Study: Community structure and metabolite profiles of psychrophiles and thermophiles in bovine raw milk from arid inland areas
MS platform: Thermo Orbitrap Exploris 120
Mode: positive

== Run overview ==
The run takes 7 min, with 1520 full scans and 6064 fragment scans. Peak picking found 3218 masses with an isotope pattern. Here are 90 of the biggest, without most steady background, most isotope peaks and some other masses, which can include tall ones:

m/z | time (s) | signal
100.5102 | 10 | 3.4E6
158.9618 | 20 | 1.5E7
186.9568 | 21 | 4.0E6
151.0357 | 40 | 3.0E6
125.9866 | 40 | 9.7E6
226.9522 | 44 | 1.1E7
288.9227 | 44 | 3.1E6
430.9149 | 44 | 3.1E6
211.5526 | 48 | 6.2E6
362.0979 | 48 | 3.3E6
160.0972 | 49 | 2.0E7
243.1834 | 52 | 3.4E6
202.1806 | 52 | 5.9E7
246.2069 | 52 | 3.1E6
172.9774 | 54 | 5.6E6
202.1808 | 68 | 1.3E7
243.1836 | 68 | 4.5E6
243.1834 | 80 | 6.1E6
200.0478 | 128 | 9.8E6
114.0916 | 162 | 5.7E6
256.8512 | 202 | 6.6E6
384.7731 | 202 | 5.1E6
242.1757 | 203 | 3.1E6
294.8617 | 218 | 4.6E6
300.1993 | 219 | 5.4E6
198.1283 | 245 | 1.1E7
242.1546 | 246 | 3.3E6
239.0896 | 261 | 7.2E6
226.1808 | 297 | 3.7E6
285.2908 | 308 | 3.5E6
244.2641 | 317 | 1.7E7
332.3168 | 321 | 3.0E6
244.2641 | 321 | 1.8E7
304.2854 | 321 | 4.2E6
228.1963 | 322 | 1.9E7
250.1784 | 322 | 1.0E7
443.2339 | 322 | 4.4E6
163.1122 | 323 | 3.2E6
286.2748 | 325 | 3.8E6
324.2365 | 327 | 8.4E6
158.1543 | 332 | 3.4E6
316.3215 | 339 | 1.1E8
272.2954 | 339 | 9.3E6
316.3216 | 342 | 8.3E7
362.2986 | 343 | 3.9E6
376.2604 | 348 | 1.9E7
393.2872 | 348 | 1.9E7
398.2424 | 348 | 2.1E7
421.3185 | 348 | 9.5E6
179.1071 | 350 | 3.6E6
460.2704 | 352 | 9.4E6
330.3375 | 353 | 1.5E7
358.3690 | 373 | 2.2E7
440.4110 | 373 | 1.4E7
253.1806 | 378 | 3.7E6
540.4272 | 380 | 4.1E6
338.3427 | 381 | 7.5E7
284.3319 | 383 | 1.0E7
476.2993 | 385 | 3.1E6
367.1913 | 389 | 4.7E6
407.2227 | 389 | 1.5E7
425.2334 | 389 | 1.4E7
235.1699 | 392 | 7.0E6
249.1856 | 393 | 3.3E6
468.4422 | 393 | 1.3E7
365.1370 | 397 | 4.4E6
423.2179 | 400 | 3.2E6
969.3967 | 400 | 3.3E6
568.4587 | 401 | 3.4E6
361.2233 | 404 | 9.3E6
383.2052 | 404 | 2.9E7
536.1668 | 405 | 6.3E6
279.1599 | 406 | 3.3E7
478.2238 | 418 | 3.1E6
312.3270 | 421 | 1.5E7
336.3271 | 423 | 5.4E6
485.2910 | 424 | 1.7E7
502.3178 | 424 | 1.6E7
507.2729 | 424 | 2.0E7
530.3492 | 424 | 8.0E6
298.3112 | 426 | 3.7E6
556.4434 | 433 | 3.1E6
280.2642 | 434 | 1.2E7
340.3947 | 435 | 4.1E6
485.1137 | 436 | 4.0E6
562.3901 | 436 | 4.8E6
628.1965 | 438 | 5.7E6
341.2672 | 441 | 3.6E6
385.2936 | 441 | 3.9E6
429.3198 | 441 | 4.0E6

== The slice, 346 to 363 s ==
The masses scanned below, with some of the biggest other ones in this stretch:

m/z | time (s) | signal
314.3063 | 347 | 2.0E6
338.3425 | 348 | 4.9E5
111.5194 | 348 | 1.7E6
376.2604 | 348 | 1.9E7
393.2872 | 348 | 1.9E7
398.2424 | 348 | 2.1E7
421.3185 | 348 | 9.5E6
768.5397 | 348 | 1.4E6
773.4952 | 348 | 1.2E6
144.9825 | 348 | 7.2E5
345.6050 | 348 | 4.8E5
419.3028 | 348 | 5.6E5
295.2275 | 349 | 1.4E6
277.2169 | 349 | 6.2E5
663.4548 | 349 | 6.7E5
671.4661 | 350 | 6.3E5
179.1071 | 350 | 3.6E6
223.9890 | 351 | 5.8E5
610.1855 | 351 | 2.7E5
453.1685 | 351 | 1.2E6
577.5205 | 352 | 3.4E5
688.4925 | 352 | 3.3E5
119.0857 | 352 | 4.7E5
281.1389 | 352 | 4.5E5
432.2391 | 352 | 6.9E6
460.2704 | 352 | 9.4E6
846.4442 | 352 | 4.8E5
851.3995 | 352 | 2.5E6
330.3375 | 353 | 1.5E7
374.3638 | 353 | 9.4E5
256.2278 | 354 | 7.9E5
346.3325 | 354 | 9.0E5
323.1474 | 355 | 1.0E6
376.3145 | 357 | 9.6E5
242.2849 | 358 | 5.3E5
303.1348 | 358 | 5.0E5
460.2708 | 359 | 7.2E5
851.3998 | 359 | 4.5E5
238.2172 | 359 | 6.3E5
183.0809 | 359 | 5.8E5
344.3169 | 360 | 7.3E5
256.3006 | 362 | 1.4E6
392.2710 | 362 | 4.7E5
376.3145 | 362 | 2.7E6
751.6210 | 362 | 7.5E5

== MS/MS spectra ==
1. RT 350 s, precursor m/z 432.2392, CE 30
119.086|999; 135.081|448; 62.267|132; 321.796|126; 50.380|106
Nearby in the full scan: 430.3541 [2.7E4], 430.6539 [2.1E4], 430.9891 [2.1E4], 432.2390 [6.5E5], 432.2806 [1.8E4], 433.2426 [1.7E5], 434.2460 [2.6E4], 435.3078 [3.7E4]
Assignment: Ion formula C24H34NO6+; adduct and structure open.
Assigned peaks:
119.086 C9H11+
135.081 C9H11O+

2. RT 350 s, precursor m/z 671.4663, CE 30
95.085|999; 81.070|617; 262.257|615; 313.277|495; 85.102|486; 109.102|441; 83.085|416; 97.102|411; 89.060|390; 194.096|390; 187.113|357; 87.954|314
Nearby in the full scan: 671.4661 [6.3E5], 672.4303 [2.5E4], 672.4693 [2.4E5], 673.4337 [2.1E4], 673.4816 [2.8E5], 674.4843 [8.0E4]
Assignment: C37H68O8P+; most likely C37H67O8P as [M+H]+. No structure assigned. This scan alone may not settle the call.
Assigned peaks:
81.070 C6H9+
83.085 C6H11+
85.102 C6H13+
95.085 C7H11+
97.102 C7H13+
109.102 C8H13+
187.113 C13H15O+

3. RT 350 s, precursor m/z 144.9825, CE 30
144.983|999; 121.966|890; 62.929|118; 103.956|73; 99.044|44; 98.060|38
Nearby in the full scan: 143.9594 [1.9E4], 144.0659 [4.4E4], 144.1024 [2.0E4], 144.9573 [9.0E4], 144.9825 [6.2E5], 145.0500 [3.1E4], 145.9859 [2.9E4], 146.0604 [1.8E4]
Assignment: Likely inorganic or metal-containing ion.

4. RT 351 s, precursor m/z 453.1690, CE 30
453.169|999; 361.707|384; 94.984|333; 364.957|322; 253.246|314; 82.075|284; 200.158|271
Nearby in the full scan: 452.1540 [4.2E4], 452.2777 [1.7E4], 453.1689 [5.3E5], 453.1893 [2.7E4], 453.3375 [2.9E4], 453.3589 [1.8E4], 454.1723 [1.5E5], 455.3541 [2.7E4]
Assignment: Comes out with scan 1, and the two masses fit one molecule, C24H30O6, as [M+NH4]+ there and [M+K]+ here. So this ion is probably C24H30KO6+.

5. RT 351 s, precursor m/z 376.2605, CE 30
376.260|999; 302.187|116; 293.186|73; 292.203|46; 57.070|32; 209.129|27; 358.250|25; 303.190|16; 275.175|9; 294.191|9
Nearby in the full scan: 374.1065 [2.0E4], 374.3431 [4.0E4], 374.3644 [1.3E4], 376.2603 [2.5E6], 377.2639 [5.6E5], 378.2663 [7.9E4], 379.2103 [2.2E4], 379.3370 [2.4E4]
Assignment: Ion formula C21H34N3O3+; adduct and structure open.
Assigned peaks:
57.070 C4H9+
209.129 C11H17N2O2+ (C10H17NO lost)
275.175 C16H23N2O2+ (C5H11NO lost)
292.203 C16H26N3O2+ (C5H8O lost)
293.186 C16H25N2O3+ (C5H9N lost)
302.187 C17H24N3O2+ (C4H10O lost)
358.250 C21H32N3O2+ (H2O lost)
376.260 C21H34N3O3+ precursor

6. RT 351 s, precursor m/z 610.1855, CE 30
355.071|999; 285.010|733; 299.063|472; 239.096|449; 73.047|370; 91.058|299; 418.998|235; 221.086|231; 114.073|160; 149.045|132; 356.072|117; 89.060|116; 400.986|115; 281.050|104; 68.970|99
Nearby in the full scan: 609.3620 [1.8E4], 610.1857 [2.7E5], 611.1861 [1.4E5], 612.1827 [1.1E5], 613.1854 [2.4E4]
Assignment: By mass alone: 149.045 C5H9O5+, 89.060 C4H9O2+. No formula scored well. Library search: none.

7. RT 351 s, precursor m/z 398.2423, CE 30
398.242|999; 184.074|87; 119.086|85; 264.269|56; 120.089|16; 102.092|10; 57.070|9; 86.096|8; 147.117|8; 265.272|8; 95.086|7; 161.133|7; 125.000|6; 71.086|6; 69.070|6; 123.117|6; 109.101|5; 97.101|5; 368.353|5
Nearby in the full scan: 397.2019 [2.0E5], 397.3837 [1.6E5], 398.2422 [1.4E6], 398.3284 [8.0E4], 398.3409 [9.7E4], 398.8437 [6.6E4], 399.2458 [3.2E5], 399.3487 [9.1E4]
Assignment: Elutes with scan 5, and the two masses fit one molecule, C21H33N3O3, as [M+H]+ there and [M+Na]+ here. Going by this scan only: By mass alone: 161.133 C12H17+, 147.117 C11H15+, 123.117 C9H15+, 119.086 C9H11+, 109.101 C8H13+, 102.092 C5H12NO+, 97.101 C7H13+, 95.086 C7H11+, 86.096 C5H12N+, 71.086 C5H11+, 69.070 C5H9+, 57.070 C4H9+. No formula scored well. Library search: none.

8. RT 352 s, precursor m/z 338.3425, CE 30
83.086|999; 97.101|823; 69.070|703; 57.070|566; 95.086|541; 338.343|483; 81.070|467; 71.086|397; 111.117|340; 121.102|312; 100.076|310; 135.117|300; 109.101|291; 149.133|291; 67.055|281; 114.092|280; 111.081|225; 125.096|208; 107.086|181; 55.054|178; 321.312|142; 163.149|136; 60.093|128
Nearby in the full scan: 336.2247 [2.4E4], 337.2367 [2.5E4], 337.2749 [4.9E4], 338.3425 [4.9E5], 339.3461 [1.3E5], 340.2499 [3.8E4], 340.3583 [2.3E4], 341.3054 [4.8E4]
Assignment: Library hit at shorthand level: FA 22:1 amide | C22H43NO | [M+H]+. Double-bond position and branching are not determined.
Assigned peaks:
55.054 C4H7+
57.070 C4H9+
67.055 C5H7+
69.070 C5H9+
71.086 C5H11+
81.070 C6H9+
83.086 C6H11+
95.086 C7H11+
97.101 C7H13+
100.076 C5H10NO+
107.086 C8H11+
109.101 C8H13+
111.081 C7H11O+
111.117 C8H15+
121.102 C9H13+
125.096 C8H13O+
135.117 C10H15+
149.133 C11H17+
163.149 C12H19+
338.343 C22H44NO+ precursor

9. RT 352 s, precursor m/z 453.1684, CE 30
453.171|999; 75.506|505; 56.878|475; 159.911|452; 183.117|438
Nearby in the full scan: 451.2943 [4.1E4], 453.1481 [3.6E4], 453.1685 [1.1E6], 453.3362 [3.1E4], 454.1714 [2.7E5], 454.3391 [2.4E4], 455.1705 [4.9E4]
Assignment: Elutes with scan 1, and the two masses fit one molecule, C24H30O6, as [M+NH4]+ there and [M+K]+ here. So this ion is probably C24H30KO6+.

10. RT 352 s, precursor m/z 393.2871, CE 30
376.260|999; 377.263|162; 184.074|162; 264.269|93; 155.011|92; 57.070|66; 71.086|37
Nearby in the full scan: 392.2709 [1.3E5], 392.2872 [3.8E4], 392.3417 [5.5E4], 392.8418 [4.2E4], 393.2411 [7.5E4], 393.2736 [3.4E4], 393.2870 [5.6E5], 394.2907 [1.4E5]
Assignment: Comes out with scan 5, and together they fit one molecule, C21H33N3O3, as [M+H]+ there and [M+NH4]+ here. [M+NH4]+ of C21H33N3O3; best candidate, uncertain: CC(C)(C)C(=O)Nc1cc(NC(=O)C(C)(C)C)cc(NC(=O)C(C)(C)C)c1. Another ion of the same compound would help confirm this.
Assigned peaks:
57.070 C4H9+
264.269 C18H34N+ (C3H3N3O3 lost)
376.260 C21H34N3O3+ (NH3 lost)

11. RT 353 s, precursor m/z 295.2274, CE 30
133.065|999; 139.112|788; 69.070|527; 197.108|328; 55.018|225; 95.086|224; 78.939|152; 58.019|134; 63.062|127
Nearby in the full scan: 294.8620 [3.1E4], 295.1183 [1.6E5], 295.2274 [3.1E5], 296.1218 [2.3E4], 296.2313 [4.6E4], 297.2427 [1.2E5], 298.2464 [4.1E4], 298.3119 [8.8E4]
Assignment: Best ion formula, uncertain: C18H31O3+.
Candidates for C18H30O3 [M+H]+, with the chance of each:
non-2-enoyl non-2-enoate, CCCCCCC=CC(=O)OC(=O)C=CCCCCCC: 15%
something else: 85%
Assigned peaks:
55.018 C3H3O+
69.070 C5H9+
95.086 C7H11+
133.065 C9H9O+
139.112 C9H15O+ (C9H16O2 lost)

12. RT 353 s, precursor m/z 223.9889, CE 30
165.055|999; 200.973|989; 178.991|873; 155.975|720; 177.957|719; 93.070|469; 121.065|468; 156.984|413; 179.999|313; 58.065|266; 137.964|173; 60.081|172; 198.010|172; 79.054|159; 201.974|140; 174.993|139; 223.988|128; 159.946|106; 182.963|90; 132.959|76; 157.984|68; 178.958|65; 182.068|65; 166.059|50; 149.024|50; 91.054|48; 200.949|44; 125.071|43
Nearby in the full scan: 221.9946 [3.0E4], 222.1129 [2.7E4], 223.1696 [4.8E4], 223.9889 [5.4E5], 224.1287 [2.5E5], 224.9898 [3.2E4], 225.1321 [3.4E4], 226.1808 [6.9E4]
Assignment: Losses from the precursor: CO2 to 179.999. No formula scored well. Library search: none.

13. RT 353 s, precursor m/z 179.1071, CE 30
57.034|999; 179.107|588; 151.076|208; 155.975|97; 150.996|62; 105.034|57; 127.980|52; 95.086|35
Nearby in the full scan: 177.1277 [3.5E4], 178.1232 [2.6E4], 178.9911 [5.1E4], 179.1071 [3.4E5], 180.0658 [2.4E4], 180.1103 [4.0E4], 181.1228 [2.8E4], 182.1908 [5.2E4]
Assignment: C11H15O2+; most likely C11H14O2 as [M+H]+. No structure assigned.
Candidates for C11H14O2 [M+H]+, with the chance of each:
1-(4-ethoxyphenyl)propan-1-one, CCOc1ccc(C(=O)CC)cc1: 19%
5-phenylvaleric acid, O=C(O)CCCCc1ccccc1: 5%
something else: 76%
Assigned peaks:
57.034 C3H5O+ (C8H10O lost)
105.034 C7H5O+ (C4H10O lost)
151.076 C9H11O2+ (C2H4 lost)
179.107 C11H15O2+ precursor

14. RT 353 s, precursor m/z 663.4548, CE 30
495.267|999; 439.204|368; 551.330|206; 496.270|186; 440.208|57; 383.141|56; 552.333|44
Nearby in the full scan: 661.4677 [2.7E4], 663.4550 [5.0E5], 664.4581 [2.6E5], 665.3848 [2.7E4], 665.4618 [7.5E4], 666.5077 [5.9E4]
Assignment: Likely Tris(2,4-di-tert-butylphenyl)phosphate, CC(C)(C)c1ccc(OP(=O)(Oc2ccc(C(C)(C)C)cc2C(C)(C)C)Oc2ccc(C(C)(C)C)cc2C(C)(C)C)c(C(C)(C)C)c1 (C42H63O4P, [M+H]+).
Candidates for C42H63O4P [M+H]+, with the chance of each:
Tris(2,4-di-tert-butylphenyl)phosphate, CC(C)(C)c1ccc(OP(=O)(Oc2ccc(C(C)(C)C)cc2C(C)(C)C)Oc2ccc(C(C)(C)C)cc2C(C)(C)C)c(C(C)(C)C)c1: 83%
something else: 17%
Assigned peaks:
383.141 C22H24O4P+
439.204 C26H32O4P+
495.267 C30H40O4P+ (C12H24 lost)
551.330 C34H48O4P+ (C8H16 lost)

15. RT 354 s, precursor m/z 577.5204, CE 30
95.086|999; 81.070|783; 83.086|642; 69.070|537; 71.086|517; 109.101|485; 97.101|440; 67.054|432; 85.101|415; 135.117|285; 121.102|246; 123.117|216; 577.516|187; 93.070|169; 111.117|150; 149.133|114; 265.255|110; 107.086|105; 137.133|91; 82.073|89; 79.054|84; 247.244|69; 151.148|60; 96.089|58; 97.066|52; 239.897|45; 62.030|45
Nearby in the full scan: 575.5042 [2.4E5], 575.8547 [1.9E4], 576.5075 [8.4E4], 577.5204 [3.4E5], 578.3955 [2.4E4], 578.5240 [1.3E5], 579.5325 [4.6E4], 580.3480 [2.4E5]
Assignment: Ion formula C37H69O4+; adduct and structure open.
Assigned peaks:
67.054 C5H7+
69.070 C5H9+
71.086 C5H11+
79.054 C6H7+
81.070 C6H9+
83.086 C6H11+
85.101 C6H13+
93.070 C7H9+
95.086 C7H11+
97.066 C6H9O+
97.101 C7H13+
107.086 C8H11+
109.101 C8H13+
111.117 C8H15+
121.102 C9H13+
123.117 C9H15+
135.117 C10H15+
137.133 C10H17+
149.133 C11H17+
151.148 C11H19+
247.244 C18H31+
577.516 C37H69O4+ precursor

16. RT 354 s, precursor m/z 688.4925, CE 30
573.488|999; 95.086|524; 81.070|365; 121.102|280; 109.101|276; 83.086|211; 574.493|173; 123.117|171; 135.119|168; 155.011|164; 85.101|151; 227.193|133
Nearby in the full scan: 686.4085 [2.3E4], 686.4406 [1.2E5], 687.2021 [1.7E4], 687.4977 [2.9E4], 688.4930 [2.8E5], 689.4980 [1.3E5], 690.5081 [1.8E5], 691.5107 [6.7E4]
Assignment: Ion formula C37H71NO8P+; adduct and structure open.
Assigned peaks:
81.070 C6H9+
83.086 C6H11+
85.101 C6H13+
95.086 C7H11+
109.101 C8H13+
121.102 C9H13+
123.117 C9H15+
155.011 C3H8O5P+

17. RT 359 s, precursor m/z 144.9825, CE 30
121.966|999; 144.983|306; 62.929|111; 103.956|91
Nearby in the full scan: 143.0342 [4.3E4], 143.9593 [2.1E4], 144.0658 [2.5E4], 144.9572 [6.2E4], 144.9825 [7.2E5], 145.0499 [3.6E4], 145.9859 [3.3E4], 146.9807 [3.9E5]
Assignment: Likely inorganic or metal-containing ion.

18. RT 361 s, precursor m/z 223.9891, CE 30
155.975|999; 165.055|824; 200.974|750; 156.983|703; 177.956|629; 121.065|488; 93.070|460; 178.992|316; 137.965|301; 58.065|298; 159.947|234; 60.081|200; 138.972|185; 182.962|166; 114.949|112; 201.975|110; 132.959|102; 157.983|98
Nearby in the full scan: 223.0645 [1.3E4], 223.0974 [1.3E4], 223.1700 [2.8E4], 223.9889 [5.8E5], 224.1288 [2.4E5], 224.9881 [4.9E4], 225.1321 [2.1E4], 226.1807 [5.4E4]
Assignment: Likely inorganic or metal-containing ion. This scan alone may not settle the call.

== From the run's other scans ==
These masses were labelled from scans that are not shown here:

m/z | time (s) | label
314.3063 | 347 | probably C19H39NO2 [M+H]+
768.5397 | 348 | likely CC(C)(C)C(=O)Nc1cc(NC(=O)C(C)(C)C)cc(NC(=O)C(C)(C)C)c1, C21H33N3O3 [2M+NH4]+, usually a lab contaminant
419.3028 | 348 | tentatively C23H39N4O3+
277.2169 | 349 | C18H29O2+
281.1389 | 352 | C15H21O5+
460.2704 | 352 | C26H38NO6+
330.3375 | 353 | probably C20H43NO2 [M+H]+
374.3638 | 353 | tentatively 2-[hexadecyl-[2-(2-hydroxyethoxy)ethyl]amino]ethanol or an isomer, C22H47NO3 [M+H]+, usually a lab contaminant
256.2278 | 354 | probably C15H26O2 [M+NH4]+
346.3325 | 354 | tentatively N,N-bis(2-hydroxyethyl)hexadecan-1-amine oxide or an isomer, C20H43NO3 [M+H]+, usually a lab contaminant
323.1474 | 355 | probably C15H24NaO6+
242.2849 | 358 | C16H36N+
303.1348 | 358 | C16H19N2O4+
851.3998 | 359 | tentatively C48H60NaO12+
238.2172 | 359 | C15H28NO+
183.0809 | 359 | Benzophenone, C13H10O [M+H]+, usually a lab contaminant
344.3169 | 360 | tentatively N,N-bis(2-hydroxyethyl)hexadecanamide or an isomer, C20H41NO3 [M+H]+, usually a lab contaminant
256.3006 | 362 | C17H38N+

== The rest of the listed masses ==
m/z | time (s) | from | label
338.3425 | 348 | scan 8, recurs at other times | putatively FA 22:1 amide, C22H43NO [M+H]+, usually a lab contaminant (perhaps background, or a peak's tail)
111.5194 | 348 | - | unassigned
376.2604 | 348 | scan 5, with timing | probably [M+H]+ of the molecule that gives 768.5397 (C21H33N3O3), usually a lab contaminant
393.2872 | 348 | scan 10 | tentatively CC(C)(C)C(=O)Nc1cc(NC(=O)C(C)(C)C)cc(NC(=O)C(C)(C)C)c1, C21H33N3O3 [M+NH4]+, usually a lab contaminant
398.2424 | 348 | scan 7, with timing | probably [M+Na]+ of the molecule that gives 393.2872 (C21H33N3O3), usually a lab contaminant
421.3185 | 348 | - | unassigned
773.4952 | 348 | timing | probably [2M+Na]+ of the molecule that gives 768.5397 (C21H33N3O3), usually a lab contaminant
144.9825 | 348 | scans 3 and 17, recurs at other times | probably an inorganic or metal-containing ion (perhaps background, or a peak's tail)
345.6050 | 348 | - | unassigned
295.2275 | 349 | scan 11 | tentatively C18H31O3+
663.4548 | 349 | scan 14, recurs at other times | likely Tris(2,4-di-tert-butylphenyl)phosphate, C42H63O4P [M+H]+, usually a lab contaminant (perhaps background, or a peak's tail)
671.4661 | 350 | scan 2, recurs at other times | probably C37H67O8P [M+H]+ (perhaps background, or a peak's tail)
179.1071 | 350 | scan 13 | probably C11H14O2 [M+H]+
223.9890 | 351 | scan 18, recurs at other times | probably an inorganic or metal-containing ion (perhaps background, or a peak's tail)
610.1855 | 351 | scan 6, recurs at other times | unassigned (perhaps background, or a peak's tail)
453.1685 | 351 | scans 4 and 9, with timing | probably [M+K]+ of the molecule that gives 432.2391 (C24H30O6)
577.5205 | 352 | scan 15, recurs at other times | C37H69O4+ (perhaps background, or a peak's tail)
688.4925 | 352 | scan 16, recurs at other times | C37H71NO8P+ (perhaps background, or a peak's tail)
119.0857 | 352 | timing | probably an in-source fragment of the molecule that gives 432.2391 (C24H30O6)
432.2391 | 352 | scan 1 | C24H34NO6+, which with 453.1685, 851.3995, 846.4442 and 119.0857 fits [M+NH4]+ of C24H30O6
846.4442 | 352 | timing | probably [2M+NH4]+ of the molecule that gives 432.2391 (C24H30O6)
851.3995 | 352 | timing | probably [2M+Na]+ of the molecule that gives 432.2391 (C24H30O6)
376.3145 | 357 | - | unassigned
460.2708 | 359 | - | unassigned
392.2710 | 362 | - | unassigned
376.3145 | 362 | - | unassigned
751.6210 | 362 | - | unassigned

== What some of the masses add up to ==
- At 348 s, 3 masses probably come from one molecule, likely CC(C)(C)C(=O)Nc1cc(NC(=O)C(C)(C)C)cc(NC(=O)C(C)(C)C)c1 (C21H33N3O3), usually a lab contaminant: 768.5397 [2M+NH4]+, 376.2604 [M+H]+ and 773.4952 [2M+Na]+.
- At 348 s, 2 masses probably come from one molecule, tentatively CC(C)(C)C(=O)Nc1cc(NC(=O)C(C)(C)C)cc(NC(=O)C(C)(C)C)c1 (C21H33N3O3), usually a lab contaminant: 393.2872 [M+NH4]+ and 398.2424 [M+Na]+.
- At 352 s, 5 masses probably come from one molecule, C24H30O6: 432.2391 [M+NH4]+, 453.1685 [M+K]+, 851.3995 [2M+Na]+, 846.4442 [2M+NH4]+ and 119.0857 fragment.